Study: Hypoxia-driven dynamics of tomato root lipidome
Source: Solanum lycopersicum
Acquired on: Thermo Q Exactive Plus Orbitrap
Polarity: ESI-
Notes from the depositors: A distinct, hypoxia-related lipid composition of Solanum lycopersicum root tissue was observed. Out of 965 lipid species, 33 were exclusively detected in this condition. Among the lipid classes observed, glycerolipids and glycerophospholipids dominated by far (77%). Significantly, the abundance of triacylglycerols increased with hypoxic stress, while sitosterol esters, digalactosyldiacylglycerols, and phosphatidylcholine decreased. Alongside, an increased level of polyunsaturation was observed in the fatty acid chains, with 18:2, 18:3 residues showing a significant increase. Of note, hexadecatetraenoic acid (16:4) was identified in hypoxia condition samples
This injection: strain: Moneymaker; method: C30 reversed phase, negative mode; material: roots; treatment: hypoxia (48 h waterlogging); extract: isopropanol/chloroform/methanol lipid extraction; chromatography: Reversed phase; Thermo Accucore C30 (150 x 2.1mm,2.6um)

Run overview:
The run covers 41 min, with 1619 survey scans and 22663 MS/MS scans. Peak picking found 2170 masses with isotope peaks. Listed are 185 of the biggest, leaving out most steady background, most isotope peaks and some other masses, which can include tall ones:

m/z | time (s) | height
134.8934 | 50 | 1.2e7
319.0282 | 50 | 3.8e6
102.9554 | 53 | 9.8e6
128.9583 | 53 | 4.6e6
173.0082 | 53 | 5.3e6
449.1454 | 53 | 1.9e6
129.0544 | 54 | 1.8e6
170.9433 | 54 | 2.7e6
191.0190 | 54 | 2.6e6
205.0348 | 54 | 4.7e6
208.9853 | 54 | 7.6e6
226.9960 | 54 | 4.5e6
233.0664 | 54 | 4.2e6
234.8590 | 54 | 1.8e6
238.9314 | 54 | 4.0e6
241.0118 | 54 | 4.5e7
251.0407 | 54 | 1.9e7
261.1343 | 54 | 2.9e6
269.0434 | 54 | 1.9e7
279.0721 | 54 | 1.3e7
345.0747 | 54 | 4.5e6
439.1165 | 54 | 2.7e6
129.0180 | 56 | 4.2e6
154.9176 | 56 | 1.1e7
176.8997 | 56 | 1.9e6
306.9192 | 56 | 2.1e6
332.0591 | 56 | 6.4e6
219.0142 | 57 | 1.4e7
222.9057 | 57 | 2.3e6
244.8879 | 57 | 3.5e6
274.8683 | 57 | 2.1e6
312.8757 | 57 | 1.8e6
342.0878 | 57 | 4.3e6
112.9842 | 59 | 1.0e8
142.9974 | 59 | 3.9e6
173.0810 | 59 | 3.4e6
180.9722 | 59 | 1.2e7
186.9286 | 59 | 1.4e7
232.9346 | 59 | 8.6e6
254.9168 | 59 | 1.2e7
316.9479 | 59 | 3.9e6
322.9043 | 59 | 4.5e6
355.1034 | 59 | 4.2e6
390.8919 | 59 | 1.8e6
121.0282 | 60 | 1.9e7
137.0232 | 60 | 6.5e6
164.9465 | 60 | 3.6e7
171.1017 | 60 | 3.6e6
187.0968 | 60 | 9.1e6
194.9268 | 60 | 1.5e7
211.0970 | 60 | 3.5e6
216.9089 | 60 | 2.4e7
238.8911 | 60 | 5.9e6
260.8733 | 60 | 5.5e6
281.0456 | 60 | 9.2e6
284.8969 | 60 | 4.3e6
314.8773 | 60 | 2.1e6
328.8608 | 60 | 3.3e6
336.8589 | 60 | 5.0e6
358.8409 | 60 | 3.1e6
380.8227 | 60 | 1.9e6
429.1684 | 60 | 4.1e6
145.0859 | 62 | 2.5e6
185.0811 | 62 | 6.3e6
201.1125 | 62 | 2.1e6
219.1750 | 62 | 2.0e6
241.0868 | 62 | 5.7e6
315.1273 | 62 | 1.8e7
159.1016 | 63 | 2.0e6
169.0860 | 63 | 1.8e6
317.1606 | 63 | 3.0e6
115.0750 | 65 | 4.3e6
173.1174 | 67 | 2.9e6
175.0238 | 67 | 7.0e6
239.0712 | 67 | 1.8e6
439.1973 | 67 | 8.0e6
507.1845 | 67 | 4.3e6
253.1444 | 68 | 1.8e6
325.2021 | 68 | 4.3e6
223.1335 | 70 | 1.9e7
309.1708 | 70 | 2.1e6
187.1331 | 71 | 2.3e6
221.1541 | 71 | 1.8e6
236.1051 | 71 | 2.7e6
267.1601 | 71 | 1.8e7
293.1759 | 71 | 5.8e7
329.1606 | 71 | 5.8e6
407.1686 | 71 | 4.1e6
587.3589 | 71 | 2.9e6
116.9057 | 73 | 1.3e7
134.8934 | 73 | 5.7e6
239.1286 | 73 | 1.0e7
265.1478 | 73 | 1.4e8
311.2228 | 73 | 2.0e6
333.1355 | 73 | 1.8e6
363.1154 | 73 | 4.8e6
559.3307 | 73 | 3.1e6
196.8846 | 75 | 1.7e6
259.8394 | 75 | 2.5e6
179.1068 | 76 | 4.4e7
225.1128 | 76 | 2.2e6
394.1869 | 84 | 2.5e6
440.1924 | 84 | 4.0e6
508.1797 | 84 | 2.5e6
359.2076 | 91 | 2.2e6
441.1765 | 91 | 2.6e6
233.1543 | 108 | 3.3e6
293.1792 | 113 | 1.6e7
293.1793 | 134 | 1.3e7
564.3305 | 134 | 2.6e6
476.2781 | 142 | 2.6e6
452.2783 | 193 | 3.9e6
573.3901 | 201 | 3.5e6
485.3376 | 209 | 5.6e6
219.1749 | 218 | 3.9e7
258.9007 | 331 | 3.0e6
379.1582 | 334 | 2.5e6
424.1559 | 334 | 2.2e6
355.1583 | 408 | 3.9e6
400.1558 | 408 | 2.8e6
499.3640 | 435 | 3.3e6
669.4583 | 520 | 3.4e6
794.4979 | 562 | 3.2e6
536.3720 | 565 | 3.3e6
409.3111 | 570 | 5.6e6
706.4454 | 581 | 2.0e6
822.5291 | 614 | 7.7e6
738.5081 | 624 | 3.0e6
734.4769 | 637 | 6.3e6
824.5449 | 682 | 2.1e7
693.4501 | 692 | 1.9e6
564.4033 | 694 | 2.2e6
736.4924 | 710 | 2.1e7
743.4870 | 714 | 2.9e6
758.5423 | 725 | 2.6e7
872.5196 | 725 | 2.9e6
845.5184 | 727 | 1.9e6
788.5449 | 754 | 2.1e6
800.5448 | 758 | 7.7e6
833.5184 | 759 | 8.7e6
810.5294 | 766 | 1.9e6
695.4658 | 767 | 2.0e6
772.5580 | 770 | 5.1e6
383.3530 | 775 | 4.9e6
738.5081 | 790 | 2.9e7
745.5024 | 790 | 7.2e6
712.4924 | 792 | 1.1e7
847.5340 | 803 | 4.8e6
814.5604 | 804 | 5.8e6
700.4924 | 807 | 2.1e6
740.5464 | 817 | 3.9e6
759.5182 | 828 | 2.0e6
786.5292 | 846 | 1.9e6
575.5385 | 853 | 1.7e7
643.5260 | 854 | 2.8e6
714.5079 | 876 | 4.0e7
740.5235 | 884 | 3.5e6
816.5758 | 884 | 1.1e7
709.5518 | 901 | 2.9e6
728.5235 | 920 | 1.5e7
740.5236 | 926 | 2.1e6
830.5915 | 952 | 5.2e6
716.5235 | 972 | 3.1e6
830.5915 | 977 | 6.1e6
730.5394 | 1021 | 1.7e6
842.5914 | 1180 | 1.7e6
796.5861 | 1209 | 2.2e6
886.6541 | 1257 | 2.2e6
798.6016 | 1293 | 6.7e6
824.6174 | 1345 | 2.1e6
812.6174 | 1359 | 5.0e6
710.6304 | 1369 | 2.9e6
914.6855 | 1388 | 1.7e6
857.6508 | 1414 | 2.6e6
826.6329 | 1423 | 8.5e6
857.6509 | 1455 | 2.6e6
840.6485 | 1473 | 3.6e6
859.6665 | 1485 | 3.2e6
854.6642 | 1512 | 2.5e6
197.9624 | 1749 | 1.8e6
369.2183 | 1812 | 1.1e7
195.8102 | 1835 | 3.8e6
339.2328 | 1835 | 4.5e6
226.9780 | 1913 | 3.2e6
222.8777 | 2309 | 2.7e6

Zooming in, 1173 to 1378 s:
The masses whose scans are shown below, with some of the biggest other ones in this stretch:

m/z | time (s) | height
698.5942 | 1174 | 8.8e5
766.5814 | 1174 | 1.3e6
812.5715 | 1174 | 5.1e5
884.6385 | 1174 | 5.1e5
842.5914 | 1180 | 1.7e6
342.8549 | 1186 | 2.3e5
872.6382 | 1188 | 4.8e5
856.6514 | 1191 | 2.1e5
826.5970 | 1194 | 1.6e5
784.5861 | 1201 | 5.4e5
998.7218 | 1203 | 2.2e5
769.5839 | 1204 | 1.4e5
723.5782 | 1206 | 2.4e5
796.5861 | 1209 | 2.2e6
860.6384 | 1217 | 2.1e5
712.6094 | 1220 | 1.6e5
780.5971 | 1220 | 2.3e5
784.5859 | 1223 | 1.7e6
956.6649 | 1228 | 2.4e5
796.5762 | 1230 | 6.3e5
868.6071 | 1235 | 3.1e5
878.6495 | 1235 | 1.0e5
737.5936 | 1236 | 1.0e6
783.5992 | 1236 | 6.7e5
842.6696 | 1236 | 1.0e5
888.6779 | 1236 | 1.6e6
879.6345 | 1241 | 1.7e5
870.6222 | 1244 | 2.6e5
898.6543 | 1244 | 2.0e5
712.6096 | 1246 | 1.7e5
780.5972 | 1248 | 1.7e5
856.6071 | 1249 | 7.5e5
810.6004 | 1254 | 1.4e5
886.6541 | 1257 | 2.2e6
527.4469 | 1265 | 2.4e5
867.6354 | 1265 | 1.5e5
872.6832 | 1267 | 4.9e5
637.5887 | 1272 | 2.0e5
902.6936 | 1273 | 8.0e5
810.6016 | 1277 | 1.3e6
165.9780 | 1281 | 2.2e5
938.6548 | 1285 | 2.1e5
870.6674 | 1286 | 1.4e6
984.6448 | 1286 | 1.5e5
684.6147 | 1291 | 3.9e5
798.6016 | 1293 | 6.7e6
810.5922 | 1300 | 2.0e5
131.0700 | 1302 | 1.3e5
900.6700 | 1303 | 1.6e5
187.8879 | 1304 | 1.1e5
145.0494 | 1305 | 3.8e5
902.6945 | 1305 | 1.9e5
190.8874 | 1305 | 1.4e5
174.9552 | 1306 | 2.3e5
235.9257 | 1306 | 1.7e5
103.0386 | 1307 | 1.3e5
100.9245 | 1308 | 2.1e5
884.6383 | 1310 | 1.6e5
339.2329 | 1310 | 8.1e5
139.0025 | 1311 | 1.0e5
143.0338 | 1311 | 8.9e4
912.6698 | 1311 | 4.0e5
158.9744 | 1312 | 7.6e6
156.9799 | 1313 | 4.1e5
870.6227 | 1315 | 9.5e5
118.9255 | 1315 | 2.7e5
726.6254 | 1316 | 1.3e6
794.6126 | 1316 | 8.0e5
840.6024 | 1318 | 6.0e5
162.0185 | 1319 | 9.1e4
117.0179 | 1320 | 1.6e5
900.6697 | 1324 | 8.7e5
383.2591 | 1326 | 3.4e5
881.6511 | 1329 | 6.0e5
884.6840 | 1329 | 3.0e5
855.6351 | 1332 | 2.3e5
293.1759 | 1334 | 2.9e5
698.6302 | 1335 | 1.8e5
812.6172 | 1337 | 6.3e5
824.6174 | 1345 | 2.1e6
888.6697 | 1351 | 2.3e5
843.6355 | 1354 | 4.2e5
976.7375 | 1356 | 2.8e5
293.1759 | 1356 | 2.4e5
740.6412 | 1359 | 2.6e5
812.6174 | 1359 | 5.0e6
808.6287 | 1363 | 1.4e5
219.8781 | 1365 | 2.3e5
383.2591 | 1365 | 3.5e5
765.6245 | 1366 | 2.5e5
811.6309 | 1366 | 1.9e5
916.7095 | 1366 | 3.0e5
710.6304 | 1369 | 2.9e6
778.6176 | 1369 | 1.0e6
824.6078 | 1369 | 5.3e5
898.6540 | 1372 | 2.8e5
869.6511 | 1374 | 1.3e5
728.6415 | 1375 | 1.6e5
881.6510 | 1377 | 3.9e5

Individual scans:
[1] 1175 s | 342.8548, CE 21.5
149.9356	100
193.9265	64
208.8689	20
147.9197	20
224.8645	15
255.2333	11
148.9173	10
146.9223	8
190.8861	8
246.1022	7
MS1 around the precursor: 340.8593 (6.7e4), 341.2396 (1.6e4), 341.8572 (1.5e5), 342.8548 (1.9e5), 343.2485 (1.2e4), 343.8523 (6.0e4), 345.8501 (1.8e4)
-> Likely inorganic or metal-containing ion. (p = 0.80)

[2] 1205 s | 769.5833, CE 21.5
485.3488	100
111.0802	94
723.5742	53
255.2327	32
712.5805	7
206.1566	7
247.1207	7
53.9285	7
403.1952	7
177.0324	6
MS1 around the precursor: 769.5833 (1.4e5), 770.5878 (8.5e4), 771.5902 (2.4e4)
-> Composition C44H81O10-; not identified further.

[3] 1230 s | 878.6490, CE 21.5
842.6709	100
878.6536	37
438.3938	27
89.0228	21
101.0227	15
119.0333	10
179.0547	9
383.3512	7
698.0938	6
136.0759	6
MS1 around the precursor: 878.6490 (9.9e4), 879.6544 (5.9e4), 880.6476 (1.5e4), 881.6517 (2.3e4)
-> Ion C48H93ClNO10-, likely [M+Cl]- of C48H93NO10; structure open. (p = 0.81).
Assigned peaks:
m/z 136.0759 C8H10NO-
m/z 438.3938 C27H52NO3-
m/z 842.6709 C48H92NO10- loss of HCl
m/z 878.6536 C48H93ClNO10- precursor

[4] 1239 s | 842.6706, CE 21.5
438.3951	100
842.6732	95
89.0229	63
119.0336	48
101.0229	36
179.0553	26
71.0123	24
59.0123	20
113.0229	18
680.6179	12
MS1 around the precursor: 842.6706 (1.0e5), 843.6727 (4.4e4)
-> Appears at about the same time as scan 3, and the two masses fit one molecule, C48H93NO10, as [M+Cl]- there and [M-H]- here. [M-H]- of HexCer 42:1;O4, C48H93NO10.

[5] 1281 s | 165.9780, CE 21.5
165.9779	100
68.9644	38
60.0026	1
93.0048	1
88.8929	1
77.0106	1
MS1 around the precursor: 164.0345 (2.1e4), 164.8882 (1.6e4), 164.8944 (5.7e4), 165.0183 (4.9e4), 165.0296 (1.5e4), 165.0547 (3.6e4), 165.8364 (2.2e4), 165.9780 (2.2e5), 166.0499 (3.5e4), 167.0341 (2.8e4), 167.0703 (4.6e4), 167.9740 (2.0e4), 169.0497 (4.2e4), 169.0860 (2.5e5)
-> Likely inorganic or metal-containing ion. (p = 0.65)

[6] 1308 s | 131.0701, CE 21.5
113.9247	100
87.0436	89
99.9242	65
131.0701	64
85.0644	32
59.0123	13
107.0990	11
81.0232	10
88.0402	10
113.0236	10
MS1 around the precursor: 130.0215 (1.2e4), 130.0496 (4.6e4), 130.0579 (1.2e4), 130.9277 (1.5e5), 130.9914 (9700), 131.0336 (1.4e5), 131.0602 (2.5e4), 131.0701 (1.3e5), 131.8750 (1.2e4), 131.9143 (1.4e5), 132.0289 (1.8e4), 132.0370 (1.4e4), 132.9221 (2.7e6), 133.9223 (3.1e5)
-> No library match. No formula scored well. Losses from the precursor: CH2O2 to 85.0644. The spectrum may be mixed.

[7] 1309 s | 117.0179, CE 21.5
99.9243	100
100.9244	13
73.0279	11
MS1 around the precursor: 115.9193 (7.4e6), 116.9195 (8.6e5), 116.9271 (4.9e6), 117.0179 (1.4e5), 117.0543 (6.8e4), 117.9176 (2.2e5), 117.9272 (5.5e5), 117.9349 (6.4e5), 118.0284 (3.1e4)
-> Likely inorganic or metal-containing ion. (p = 0.80) The spectrum may be mixed.

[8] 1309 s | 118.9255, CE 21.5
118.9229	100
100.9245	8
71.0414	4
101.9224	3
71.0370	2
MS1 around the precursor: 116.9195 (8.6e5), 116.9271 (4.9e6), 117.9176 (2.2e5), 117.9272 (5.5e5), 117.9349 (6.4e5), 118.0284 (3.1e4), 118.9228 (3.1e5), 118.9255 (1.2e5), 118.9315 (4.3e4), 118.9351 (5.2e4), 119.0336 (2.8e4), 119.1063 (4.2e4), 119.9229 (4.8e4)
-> Likely inorganic or metal-containing ion. A better scan would help confirm this. (p = 0.78)

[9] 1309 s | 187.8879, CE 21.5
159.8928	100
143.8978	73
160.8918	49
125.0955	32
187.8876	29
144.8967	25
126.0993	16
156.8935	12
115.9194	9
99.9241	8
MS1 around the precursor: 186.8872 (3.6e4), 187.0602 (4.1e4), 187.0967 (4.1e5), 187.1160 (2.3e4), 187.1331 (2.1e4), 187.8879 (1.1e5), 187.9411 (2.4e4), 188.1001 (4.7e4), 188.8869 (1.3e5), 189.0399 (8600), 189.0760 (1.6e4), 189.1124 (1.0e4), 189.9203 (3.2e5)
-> Likely inorganic or metal-containing ion. (p = 0.80)

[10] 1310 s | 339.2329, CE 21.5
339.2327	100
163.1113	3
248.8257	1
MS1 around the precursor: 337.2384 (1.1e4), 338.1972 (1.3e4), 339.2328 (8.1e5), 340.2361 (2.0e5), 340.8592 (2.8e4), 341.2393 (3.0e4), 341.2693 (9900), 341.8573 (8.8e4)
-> [M-H]- of C23H32O2, probably 2,2`-Methylenebis(6-tert-butyl-p-cresol), Cc1cc(Cc2cc(C)cc(C(C)(C)C)c2O)c(O)c(C(C)(C)C)c1.

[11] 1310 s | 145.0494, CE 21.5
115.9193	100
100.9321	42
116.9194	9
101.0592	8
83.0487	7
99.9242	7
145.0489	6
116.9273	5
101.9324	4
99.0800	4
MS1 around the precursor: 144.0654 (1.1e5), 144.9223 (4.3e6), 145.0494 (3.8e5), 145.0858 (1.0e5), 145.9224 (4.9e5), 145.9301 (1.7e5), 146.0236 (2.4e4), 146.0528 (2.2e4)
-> Likely inorganic or metal-containing ion. (p = 0.80) The spectrum may be mixed.

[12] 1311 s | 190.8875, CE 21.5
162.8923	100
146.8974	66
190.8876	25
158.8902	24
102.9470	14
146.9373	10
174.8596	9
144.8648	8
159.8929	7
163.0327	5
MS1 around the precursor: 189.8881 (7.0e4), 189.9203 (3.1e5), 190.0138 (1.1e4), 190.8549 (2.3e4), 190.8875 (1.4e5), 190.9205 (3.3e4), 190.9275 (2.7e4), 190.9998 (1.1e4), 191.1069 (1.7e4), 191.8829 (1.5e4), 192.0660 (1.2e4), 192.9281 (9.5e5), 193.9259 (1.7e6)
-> Likely inorganic or metal-containing ion. (p = 0.80) The spectrum may be mixed.

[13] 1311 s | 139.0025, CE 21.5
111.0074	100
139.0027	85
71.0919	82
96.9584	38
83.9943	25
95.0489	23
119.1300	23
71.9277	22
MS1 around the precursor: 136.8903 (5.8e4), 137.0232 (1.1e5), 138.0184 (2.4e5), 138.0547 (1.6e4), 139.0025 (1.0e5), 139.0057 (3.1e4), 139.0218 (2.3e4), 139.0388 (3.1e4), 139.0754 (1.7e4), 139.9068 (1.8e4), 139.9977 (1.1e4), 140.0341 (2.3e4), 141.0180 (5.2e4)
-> Likely inorganic or metal-containing ion. A better scan would help confirm this. (p = 0.78) The spectrum may be mixed.

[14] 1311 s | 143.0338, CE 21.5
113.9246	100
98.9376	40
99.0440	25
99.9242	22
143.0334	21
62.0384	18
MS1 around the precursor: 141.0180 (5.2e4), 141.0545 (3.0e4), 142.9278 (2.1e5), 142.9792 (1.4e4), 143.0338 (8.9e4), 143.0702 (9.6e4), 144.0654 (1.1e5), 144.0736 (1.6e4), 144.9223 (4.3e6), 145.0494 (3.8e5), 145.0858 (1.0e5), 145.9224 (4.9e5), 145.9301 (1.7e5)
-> Likely inorganic or metal-containing ion. A better scan would help confirm this. (p = 0.78) The spectrum may be mixed.

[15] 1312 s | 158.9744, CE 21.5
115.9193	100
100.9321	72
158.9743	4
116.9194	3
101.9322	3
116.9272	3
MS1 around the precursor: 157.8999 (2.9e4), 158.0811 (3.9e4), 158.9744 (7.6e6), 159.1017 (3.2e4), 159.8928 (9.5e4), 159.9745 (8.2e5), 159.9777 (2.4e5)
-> Likely inorganic or metal-containing ion. (p = 0.80)

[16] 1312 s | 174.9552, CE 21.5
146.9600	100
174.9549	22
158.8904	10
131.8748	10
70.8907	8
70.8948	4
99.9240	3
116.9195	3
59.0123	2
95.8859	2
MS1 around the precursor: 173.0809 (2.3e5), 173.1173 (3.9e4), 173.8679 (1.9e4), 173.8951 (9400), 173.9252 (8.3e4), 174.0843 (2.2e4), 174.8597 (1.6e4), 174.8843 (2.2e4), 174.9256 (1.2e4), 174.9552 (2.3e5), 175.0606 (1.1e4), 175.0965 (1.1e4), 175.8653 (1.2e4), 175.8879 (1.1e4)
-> Likely inorganic or metal-containing ion. (p = 0.80)

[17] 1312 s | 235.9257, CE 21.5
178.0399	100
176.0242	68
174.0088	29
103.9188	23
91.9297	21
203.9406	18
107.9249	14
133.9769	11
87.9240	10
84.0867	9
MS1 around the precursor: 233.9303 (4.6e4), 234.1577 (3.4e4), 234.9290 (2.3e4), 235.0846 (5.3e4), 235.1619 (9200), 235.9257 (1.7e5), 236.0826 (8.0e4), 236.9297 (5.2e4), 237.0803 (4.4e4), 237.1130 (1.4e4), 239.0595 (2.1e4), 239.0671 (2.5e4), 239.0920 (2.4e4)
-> Likely inorganic or metal-containing ion. (p = 0.80)

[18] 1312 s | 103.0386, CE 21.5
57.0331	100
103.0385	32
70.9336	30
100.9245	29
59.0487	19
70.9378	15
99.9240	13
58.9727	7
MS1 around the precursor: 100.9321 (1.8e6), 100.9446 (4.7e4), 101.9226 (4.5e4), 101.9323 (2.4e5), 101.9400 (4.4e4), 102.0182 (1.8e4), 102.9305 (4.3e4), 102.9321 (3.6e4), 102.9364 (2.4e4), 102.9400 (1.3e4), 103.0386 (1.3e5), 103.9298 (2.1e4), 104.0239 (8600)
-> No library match. No formula scored well. Losses from the precursor: CO2 to 59.0487, CH2O2 to 57.0331.

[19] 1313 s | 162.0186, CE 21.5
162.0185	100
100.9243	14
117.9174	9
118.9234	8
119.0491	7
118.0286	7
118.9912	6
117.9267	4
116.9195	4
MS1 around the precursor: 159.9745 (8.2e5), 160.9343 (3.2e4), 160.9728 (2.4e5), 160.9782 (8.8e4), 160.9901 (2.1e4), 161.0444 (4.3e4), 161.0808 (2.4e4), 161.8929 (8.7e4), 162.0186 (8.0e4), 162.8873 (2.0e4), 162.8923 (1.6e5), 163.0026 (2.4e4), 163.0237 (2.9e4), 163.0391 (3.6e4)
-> Likely inorganic or metal-containing ion. (p = 0.80) The spectrum may be mixed.

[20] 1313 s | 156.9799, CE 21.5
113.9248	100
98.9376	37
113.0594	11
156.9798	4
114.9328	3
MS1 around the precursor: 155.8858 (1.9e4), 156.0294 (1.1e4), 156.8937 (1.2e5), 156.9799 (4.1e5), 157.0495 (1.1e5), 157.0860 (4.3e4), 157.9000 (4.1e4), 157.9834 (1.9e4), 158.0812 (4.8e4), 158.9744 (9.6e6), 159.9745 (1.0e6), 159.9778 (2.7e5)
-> Likely inorganic or metal-containing ion. (p = 0.80)

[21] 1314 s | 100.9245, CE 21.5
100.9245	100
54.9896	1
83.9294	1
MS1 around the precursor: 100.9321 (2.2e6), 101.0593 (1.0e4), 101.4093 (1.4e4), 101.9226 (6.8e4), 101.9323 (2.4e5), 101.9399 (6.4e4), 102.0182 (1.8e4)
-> Likely inorganic or metal-containing ion. A better scan would help confirm this. (p = 0.78) The spectrum may be mixed.

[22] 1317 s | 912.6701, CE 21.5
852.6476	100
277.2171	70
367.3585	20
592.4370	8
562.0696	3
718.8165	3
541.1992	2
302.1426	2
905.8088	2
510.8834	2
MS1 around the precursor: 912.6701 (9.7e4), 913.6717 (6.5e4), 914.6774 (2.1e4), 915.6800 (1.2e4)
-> Fragments are those of a phosphatidylcholine. Mass fits PC 18:3_24:0, C50H94NO8P, as [M+HCOO]-. Double-bond positions are not determined.
Assigned peaks:
m/z 277.2171 C18H29O2-
m/z 367.3585 C24H47O2-
m/z 852.6476 C49H91NO8P- loss of C2H4O2

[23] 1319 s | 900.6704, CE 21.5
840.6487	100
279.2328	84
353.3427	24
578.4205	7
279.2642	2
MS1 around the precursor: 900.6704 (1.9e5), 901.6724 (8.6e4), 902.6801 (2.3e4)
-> Fragments are those of a phosphatidylcholine. Mass fits PC 18:2_23:0, C49H94NO8P, as [M+HCOO]-.
Assigned peaks:
m/z 279.2328 C18H31O2-
m/z 353.3427 C23H45O2-
m/z 840.6487 C48H91NO8P- loss of C2H4O2

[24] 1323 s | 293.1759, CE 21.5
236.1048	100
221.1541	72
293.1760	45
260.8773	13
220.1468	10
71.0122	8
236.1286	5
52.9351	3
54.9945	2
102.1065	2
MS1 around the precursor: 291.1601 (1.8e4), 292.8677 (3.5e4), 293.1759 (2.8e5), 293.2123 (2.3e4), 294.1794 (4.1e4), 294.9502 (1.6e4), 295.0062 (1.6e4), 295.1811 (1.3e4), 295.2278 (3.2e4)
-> Ion C17H25O4-, likely [M-H]- of C17H26O4; structure open. (p = 0.99).
Assigned peaks:
m/z 220.1468 C14H20O2-•
m/z 221.1541 C14H21O2- loss of C3H4O2
m/z 236.1048 C13H16O4-•
m/z 293.1760 C17H25O4- precursor
Ranked candidates for C17H26O4 [M-H]-:
CC(C)(C)C1=CC(O)(CCC(=O)O)C=C(C(C)(C)C)C1=O, p=37%
CCOC(=O)C1=CC(O)(C(C)(C)C)C(=O)C(C(C)(C)C)=C1, p=4%
(3,5-ditert-butyl-4-hydroxyphenyl) 3-hydroxypropanoate, CC(C)(C)c1cc(OC(=O)CCO)cc(C(C)(C)C)c1O, p=4%
something else, p=55%

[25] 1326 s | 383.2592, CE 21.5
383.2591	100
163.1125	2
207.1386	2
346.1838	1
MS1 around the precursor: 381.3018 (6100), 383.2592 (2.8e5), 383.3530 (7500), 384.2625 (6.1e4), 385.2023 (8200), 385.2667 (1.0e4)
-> Composition C25H35O3-; not identified further. (p = 0.95).
Assigned peaks:
m/z 163.1125 C11H15O-
m/z 207.1386 C13H19O2-
m/z 383.2591 C25H35O3- precursor

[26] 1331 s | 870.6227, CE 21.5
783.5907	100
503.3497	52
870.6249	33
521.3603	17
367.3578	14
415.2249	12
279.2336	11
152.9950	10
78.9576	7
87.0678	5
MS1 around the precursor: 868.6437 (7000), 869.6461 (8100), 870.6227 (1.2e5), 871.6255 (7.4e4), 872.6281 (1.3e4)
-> Ion C48H89NO10P-, likely [M-H]- of C48H90NO10P; structure open. (p = 0.99). Likely class: Glycerophospholipids.
Assigned peaks:
m/z 152.9950 C3H6O5P-
m/z 279.2336 C18H31O2-
m/z 367.3578 C24H47O2-
m/z 415.2249 C21H36O6P-
m/z 503.3497 C27H52O6P-
m/z 521.3603 C27H54O7P-
m/z 783.5907 C45H84O8P- loss of C3H5NO2
m/z 870.6249 C48H89NO10P- precursor

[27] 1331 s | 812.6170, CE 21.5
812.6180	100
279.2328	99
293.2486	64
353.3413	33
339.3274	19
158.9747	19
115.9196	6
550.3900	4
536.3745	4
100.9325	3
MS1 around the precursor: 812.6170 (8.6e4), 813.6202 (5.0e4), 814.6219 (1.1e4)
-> Composition C46H87NO8P-; not identified further. (p = 0.97). Likely class: Glycerophospholipids.
Assigned peaks:
m/z 279.2328 C18H31O2-
m/z 293.2486 C19H33O2-
m/z 339.3274 C22H43O2-
m/z 353.3413 C23H45O2-
m/z 812.6180 C46H87NO8P- precursor

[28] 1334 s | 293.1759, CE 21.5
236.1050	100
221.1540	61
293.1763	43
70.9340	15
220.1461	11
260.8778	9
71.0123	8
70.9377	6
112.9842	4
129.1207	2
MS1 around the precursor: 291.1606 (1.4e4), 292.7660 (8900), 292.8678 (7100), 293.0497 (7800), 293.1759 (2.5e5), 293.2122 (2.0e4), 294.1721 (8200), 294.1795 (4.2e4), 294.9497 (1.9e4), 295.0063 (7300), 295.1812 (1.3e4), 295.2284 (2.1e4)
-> Ion C17H25O4-, likely [M-H]- of C17H26O4; structure open. (p = 0.99).
Assigned peaks:
m/z 220.1461 C14H20O2-•
m/z 221.1540 C14H21O2- loss of C3H4O2
m/z 236.1050 C13H16O4-•
m/z 293.1763 C17H25O4- precursor
Ranked candidates for C17H26O4 [M-H]-:
CC(C)(C)C1=CC(O)(CCC(=O)O)C=C(C(C)(C)C)C1=O, p=37%
CCOC(=O)C1=CC(O)(C(C)(C)C)C(=O)C(C(C)(C)C)=C1, p=4%
(3,5-ditert-butyl-4-hydroxyphenyl) 3-hydroxypropanoate, CC(C)(C)c1cc(OC(=O)CCO)cc(C(C)(C)C)c1O, p=4%
something else, p=55%

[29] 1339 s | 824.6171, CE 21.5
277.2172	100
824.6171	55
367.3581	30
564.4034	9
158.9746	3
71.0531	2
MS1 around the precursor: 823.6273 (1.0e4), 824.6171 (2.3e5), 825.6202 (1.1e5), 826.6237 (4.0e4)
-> [M-H]- of PE 18:3_24:0, C47H88NO8P (rule-based lipid annotation).
Assigned peaks:
m/z 277.2172 C18H29O2-
m/z 367.3581 C24H47O2-
m/z 564.4034 C29H59NO7P-
m/z 824.6171 C47H87NO8P- precursor

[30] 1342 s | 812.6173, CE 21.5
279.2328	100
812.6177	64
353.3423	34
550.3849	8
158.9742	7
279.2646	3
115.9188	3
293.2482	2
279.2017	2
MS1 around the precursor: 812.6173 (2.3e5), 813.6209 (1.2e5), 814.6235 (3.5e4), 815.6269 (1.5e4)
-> Composition C46H87NO8P-; not identified further. (p = 1.00). Likely class: Glycerophospholipids.
Assigned peaks:
m/z 279.2328 C18H31O2-
m/z 353.3423 C23H45O2-
m/z 812.6177 C46H87NO8P- precursor

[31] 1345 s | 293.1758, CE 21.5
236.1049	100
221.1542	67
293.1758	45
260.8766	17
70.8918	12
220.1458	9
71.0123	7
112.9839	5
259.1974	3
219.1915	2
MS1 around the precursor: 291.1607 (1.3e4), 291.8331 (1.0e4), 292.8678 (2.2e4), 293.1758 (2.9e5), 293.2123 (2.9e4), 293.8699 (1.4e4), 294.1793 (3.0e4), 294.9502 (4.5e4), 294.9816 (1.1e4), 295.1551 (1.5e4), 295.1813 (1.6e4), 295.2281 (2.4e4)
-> Ion C17H25O4-, likely [M-H]- of C17H26O4; structure open. (p = 0.99).
Assigned peaks:
m/z 221.1542 C14H21O2- loss of C3H4O2
m/z 236.1049 C13H16O4-•
m/z 293.1758 C17H25O4- precursor
Ranked candidates for C17H26O4 [M-H]-:
CC(C)(C)C1=CC(O)(CCC(=O)O)C=C(C(C)(C)C)C1=O, p=37%
CCOC(=O)C1=CC(O)(C(C)(C)C)C(=O)C(C(C)(C)C)=C1, p=4%
(3,5-ditert-butyl-4-hydroxyphenyl) 3-hydroxypropanoate, CC(C)(C)c1cc(OC(=O)CCO)cc(C(C)(C)C)c1O, p=4%
something else, p=55%

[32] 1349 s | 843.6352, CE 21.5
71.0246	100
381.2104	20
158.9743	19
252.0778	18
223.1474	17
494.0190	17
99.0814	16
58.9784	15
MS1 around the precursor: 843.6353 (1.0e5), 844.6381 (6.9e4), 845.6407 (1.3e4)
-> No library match. No formula scored well.

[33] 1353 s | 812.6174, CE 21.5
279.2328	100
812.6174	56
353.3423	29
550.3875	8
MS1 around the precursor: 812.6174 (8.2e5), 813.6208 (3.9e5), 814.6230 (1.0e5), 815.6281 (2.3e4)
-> phosphatidylethanolamine; PE 18:2_23:0; C46H88NO8P; [M-H]-.
Assigned peaks:
m/z 279.2328 C18H31O2-
m/z 353.3423 C23H45O2-
m/z 550.3875 C28H57NO7P-
m/z 812.6174 C46H87NO8P- precursor

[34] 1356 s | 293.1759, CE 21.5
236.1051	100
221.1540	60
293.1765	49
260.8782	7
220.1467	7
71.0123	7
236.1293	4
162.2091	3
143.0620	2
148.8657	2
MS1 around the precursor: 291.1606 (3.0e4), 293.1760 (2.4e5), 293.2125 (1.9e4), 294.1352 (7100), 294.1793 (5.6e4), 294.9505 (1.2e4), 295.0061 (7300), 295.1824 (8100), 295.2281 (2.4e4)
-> Ion C17H25O4-, likely [M-H]- of C17H26O4; structure open. (p = 0.99).
Assigned peaks:
m/z 221.1540 C14H21O2- loss of C3H4O2
m/z 236.1051 C13H16O4-•
m/z 293.1765 C17H25O4- precursor
Ranked candidates for C17H26O4 [M-H]-:
CC(C)(C)C1=CC(O)(CCC(=O)O)C=C(C(C)(C)C)C1=O, p=37%
CCOC(=O)C1=CC(O)(C(C)(C)C)C(=O)C(C(C)(C)C)=C1, p=4%
(3,5-ditert-butyl-4-hydroxyphenyl) 3-hydroxypropanoate, CC(C)(C)c1cc(OC(=O)CCO)cc(C(C)(C)C)c1O, p=4%
something else, p=55%

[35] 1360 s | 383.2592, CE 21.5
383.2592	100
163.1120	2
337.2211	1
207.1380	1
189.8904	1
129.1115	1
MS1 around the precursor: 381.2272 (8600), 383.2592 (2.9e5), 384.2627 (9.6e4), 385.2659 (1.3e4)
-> Composition C25H35O3-; not identified further. (p = 0.93).
Assigned peaks:
m/z 163.1120 C11H15O-
m/z 207.1380 C13H19O2-
m/z 383.2592 C25H35O3- precursor
Ranked candidates for C25H36O3 [M-H]-:
CCOC(c1cc(C)cc(C(C)(C)C)c1O)c1cc(C)cc(C(C)(C)C)c1O, p=26%
something else, p=74%

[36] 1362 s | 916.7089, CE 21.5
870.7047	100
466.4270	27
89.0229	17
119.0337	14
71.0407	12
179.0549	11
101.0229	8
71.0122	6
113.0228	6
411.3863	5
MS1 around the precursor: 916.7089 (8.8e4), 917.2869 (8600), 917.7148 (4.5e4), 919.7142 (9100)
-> Composition C51H98NO12-; not identified further. (p = 0.98). Likely class: Sphingolipids.
Assigned peaks:
m/z 466.4270 C29H56NO3-
m/z 870.7047 C50H96NO10- loss of CH2O2

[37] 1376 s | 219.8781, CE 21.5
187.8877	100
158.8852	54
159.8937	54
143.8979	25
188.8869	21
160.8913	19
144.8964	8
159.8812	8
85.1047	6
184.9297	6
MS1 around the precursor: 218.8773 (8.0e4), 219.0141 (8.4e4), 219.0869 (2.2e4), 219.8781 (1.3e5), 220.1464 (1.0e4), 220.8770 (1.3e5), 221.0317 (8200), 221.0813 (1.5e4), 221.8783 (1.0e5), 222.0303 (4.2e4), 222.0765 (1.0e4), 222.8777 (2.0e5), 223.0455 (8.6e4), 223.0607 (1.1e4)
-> Likely inorganic or metal-containing ion. (p = 0.80)

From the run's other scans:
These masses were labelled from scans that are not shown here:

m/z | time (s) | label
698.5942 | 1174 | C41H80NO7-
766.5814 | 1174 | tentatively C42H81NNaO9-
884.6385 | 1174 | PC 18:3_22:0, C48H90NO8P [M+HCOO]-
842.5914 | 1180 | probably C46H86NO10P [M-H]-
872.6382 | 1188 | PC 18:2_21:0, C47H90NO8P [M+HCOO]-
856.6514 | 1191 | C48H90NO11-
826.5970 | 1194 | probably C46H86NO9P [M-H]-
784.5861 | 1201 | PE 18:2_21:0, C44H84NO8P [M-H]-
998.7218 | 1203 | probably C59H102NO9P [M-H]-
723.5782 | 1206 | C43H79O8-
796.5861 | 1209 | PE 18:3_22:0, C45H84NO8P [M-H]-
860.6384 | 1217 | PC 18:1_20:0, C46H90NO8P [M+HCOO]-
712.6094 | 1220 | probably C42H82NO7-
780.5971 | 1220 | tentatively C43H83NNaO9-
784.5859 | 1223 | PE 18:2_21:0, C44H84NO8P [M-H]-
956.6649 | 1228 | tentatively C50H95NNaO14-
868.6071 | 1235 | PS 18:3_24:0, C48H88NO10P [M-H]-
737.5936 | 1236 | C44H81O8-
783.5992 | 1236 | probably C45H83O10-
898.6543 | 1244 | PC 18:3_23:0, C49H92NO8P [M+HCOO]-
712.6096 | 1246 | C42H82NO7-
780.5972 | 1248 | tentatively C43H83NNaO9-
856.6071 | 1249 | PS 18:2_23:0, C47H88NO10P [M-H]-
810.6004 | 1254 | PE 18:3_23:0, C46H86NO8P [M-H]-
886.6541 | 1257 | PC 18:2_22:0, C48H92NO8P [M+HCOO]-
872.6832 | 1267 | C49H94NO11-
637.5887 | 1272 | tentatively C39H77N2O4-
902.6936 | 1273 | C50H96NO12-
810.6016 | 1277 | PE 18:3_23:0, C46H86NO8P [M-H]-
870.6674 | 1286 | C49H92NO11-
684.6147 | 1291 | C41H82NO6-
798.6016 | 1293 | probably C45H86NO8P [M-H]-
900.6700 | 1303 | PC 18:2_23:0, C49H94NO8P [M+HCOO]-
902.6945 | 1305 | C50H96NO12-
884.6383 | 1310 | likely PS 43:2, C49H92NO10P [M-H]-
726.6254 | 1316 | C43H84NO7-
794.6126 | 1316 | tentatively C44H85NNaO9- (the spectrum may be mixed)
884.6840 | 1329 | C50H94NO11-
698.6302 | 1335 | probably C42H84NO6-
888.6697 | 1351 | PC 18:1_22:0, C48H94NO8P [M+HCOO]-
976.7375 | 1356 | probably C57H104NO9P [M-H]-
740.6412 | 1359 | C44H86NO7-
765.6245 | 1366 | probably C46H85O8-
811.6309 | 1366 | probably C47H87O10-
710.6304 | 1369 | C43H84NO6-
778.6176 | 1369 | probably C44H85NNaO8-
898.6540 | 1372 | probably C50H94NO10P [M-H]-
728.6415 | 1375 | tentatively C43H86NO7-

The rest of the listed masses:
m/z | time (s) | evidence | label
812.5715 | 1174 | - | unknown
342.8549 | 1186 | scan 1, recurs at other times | probably an inorganic or metal-containing ion (perhaps background, or a peak's tail)
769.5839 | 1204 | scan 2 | probably C44H81O10-
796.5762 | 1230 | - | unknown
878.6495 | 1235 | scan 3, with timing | probably [M+Cl]- of the molecule that gives 842.6696 (likely HexCer 42:1;O4)
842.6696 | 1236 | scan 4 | likely HexCer 42:1;O4, C48H93NO10 [M-H]-
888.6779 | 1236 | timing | probably [M+HCOO]- of the molecule that gives 842.6696 (likely HexCer 42:1;O4)
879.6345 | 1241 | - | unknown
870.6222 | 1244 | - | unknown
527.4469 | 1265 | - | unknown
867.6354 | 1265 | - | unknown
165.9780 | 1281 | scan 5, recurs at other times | probably an inorganic or metal-containing ion (perhaps background, or a peak's tail)
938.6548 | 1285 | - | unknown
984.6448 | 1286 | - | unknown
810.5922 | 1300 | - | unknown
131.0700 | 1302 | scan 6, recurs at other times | unknown (perhaps background, or a peak's tail)
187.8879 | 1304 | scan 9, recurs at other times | probably an inorganic or metal-containing ion (perhaps background, or a peak's tail)
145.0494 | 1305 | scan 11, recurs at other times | probably an inorganic or metal-containing ion (perhaps background, or a peak's tail)
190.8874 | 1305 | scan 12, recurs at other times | probably an inorganic or metal-containing ion (perhaps background, or a peak's tail)
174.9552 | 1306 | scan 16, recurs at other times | probably an inorganic or metal-containing ion (perhaps background, or a peak's tail)
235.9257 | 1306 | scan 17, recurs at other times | probably an inorganic or metal-containing ion (perhaps background, or a peak's tail)
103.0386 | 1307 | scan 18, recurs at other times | unknown (perhaps background, or a peak's tail)
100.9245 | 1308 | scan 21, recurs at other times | probably an inorganic or metal-containing ion (perhaps background, or a peak's tail)
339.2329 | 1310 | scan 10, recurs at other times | likely 2,2`-Methylenebis(6-tert-butyl-p-cresol), C23H32O2 [M-H]-, usually a lab contaminant (perhaps background, or a peak's tail)
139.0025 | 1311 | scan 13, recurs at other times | probably an inorganic or metal-containing ion (perhaps background, or a peak's tail)
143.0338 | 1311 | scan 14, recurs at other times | probably an inorganic or metal-containing ion (perhaps background, or a peak's tail)
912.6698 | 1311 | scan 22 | PC 18:3_24:0, C50H94NO8P [M+HCOO]-
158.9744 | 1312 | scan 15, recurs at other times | probably an inorganic or metal-containing ion (perhaps background, or a peak's tail)
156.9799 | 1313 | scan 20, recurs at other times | probably an inorganic or metal-containing ion (perhaps background, or a peak's tail)
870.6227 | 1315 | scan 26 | probably C48H90NO10P [M-H]-
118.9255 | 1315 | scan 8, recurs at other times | probably an inorganic or metal-containing ion (perhaps background, or a peak's tail)
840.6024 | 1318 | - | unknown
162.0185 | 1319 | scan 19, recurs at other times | probably an inorganic or metal-containing ion (perhaps background, or a peak's tail)
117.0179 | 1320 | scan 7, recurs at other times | probably an inorganic or metal-containing ion (perhaps background, or a peak's tail)
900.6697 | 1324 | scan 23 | PC 18:2_23:0, C49H94NO8P [M+HCOO]-
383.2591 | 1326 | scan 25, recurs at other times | C25H35O3- (perhaps background, or a peak's tail)
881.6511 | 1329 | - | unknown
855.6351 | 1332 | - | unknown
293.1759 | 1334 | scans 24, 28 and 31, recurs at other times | probably C17H26O4 [M-H]- (perhaps background, or a peak's tail)
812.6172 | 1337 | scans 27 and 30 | C46H87NO8P-
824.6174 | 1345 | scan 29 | PE 18:3_24:0, C47H88NO8P [M-H]-
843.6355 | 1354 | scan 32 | unknown
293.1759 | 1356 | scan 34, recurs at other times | probably C17H26O4 [M-H]- (perhaps background, or a peak's tail)
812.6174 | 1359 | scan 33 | PE 18:2_23:0, C46H88NO8P [M-H]-
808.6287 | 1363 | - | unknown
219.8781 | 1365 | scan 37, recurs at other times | probably an inorganic or metal-containing ion (perhaps background, or a peak's tail)
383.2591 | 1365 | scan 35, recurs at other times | C25H35O3- (perhaps background, or a peak's tail)
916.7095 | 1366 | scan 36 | C51H98NO12-
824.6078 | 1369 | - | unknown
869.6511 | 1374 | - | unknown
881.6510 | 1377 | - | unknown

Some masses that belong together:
- At 1236 s, 3 masses probably come from one molecule, likely HexCer 42:1;O4 (C48H93NO10): 842.6696 [M-H]-, 888.6779 [M+HCOO]- and 878.6495 [M+Cl]-.